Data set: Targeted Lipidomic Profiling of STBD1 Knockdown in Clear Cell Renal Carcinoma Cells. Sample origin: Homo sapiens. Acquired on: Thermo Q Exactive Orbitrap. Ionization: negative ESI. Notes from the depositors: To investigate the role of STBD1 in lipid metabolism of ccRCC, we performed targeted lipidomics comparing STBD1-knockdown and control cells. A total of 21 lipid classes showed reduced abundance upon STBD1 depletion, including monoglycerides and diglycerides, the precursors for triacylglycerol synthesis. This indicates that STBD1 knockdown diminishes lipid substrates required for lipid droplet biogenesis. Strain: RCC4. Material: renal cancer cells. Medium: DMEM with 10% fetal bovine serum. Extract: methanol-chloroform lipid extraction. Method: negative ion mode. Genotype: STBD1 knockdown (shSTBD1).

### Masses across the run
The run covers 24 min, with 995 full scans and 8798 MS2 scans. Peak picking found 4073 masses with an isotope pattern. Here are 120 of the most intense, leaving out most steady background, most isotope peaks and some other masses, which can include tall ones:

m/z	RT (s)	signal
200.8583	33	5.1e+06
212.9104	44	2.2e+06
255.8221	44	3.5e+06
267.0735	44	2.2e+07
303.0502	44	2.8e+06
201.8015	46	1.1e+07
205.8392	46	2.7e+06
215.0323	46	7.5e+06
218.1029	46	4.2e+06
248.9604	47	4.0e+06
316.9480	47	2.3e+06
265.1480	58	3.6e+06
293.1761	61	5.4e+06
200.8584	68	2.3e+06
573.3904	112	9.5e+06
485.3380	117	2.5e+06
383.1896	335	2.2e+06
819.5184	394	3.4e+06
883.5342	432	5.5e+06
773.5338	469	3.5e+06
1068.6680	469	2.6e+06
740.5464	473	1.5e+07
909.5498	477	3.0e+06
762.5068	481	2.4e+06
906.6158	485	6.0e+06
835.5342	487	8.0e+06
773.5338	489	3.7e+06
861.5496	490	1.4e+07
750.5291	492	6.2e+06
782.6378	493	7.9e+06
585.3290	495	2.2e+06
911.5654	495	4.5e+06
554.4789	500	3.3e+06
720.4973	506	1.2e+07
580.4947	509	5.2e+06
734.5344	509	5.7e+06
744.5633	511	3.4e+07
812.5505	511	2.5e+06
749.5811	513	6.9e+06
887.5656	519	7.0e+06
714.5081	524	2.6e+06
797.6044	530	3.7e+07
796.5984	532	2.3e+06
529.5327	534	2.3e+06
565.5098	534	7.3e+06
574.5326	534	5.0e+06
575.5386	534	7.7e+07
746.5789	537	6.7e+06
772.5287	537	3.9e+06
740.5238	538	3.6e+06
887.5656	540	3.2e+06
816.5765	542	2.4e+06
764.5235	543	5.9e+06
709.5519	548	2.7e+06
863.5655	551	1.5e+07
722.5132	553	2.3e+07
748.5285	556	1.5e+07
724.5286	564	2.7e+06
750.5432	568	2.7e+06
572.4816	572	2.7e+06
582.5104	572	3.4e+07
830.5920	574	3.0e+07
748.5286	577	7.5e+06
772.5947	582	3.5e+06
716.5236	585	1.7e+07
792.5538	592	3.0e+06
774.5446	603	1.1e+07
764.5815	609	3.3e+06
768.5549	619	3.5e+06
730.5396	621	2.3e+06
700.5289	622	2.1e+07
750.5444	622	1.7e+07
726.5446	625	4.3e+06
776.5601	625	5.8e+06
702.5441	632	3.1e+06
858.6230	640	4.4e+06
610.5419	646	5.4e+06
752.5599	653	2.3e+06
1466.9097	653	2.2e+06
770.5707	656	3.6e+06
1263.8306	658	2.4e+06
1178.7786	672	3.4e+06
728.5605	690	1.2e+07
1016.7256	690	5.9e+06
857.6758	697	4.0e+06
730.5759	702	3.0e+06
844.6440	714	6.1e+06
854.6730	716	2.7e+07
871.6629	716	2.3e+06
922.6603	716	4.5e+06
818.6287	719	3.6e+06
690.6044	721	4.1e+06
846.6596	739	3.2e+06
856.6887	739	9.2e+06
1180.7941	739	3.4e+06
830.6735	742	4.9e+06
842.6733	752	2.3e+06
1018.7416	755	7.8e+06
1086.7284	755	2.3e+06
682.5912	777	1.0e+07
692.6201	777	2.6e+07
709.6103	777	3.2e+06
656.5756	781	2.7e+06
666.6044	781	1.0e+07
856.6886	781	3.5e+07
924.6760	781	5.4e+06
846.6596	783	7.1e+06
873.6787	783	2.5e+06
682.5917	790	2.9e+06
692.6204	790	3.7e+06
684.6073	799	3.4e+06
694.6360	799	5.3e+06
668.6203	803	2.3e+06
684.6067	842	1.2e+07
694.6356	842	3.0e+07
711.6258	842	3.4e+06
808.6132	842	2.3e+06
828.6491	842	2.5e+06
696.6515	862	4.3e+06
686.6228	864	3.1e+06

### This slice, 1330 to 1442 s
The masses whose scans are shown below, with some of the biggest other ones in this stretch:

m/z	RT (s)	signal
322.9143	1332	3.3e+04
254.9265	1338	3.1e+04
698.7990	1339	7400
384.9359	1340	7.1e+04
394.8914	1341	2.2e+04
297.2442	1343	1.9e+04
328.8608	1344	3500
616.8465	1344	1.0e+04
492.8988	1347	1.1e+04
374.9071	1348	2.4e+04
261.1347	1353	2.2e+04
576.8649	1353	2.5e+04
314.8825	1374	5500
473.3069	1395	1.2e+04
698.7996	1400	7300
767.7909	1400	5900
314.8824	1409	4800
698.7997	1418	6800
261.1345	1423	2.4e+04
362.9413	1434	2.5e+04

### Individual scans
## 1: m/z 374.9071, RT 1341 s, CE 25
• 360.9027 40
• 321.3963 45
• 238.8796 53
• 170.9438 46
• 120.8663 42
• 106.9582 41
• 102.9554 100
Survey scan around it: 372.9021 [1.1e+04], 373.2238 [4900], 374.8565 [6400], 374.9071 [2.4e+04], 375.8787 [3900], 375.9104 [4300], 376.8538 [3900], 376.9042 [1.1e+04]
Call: Likely inorganic or metal-containing ion. Estimated probability 0.65.

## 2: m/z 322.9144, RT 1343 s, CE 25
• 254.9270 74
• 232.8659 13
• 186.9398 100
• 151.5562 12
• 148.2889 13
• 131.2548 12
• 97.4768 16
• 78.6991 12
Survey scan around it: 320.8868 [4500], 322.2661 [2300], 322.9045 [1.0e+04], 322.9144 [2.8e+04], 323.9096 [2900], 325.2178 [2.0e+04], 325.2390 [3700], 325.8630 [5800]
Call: Likely salt cluster ion: C2H6O7F3Na2K2-. This scan alone may not settle the call. Estimated probability 0.95.

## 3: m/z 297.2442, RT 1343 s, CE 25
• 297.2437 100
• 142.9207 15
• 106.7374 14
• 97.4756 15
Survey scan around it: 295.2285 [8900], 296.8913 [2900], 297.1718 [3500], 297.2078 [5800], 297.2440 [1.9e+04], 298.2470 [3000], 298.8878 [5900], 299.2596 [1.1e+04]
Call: Best ion formula, uncertain: C18H33O3-. This scan alone may not settle the call.

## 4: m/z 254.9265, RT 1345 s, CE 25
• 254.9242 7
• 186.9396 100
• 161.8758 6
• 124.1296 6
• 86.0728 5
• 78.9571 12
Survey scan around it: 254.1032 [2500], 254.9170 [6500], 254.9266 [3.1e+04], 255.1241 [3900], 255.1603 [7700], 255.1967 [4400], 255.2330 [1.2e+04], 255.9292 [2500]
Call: Likely inorganic or metal-containing ion. Estimated probability 0.80. The spectrum may be mixed.

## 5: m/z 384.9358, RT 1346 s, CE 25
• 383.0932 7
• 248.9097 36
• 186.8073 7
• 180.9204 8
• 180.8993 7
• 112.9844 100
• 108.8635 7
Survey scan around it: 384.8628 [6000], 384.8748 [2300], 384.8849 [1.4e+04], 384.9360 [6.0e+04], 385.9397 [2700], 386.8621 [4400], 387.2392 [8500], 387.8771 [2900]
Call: Likely salt cluster ion: C6O6F9Na2-. Estimated probability 0.94.

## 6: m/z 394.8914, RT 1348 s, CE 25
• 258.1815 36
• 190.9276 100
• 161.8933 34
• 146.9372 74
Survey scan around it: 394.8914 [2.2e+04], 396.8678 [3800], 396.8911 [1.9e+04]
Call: Likely inorganic or metal-containing ion. Estimated probability 0.65.

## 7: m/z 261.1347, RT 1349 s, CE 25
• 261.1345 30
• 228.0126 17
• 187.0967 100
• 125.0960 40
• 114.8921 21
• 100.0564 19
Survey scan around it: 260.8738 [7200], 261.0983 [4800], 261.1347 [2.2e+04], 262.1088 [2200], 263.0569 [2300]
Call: Best ion formula, uncertain: C12H21O6-. Estimated probability 0.72.
Assigned peaks: 187.0967 C9H15O4- | 261.1345 C12H21O6- precursor

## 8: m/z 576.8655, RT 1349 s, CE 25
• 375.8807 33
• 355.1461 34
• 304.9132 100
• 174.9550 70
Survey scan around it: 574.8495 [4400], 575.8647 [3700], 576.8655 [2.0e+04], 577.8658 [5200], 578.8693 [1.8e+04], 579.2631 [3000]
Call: Likely inorganic or metal-containing ion. Estimated probability 0.65.

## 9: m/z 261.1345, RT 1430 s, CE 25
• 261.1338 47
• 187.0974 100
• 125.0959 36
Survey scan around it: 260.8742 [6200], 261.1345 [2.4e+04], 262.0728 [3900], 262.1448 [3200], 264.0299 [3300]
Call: The ion is C12H21O6-. Estimated probability 1.00. Likely class: Hydroxy acids and derivatives.
Assigned peaks: 187.0974 C9H15O4- | 261.1338 C12H21O6- precursor

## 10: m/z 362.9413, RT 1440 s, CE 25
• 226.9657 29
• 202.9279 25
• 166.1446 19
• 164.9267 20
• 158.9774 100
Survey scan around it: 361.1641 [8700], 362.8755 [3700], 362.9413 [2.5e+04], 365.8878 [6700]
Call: Likely inorganic or metal-containing ion. Estimated probability 0.80.

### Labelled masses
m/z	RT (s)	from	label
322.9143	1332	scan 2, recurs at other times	probably a salt cluster ion (perhaps background, or a peak's tail)
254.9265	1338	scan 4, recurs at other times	probably an inorganic or metal-containing ion (perhaps background, or a peak's tail)
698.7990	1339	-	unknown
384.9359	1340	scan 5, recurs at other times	probably a salt cluster ion (perhaps background, or a peak's tail)
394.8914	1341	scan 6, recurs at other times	probably an inorganic or metal-containing ion (perhaps background, or a peak's tail)
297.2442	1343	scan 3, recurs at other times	tentatively C18H33O3- (perhaps background, or a peak's tail)
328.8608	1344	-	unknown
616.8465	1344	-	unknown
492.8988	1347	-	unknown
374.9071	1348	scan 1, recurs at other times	probably an inorganic or metal-containing ion (perhaps background, or a peak's tail)
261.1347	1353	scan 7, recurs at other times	tentatively C12H21O6- (perhaps background, or a peak's tail)
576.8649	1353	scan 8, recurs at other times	probably an inorganic or metal-containing ion (perhaps background, or a peak's tail)
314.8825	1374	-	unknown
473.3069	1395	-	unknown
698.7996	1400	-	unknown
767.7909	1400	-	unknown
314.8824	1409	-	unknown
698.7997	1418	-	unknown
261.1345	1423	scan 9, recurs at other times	C12H21O6- (perhaps background, or a peak's tail)
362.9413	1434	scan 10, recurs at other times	probably an inorganic or metal-containing ion (perhaps background, or a peak's tail)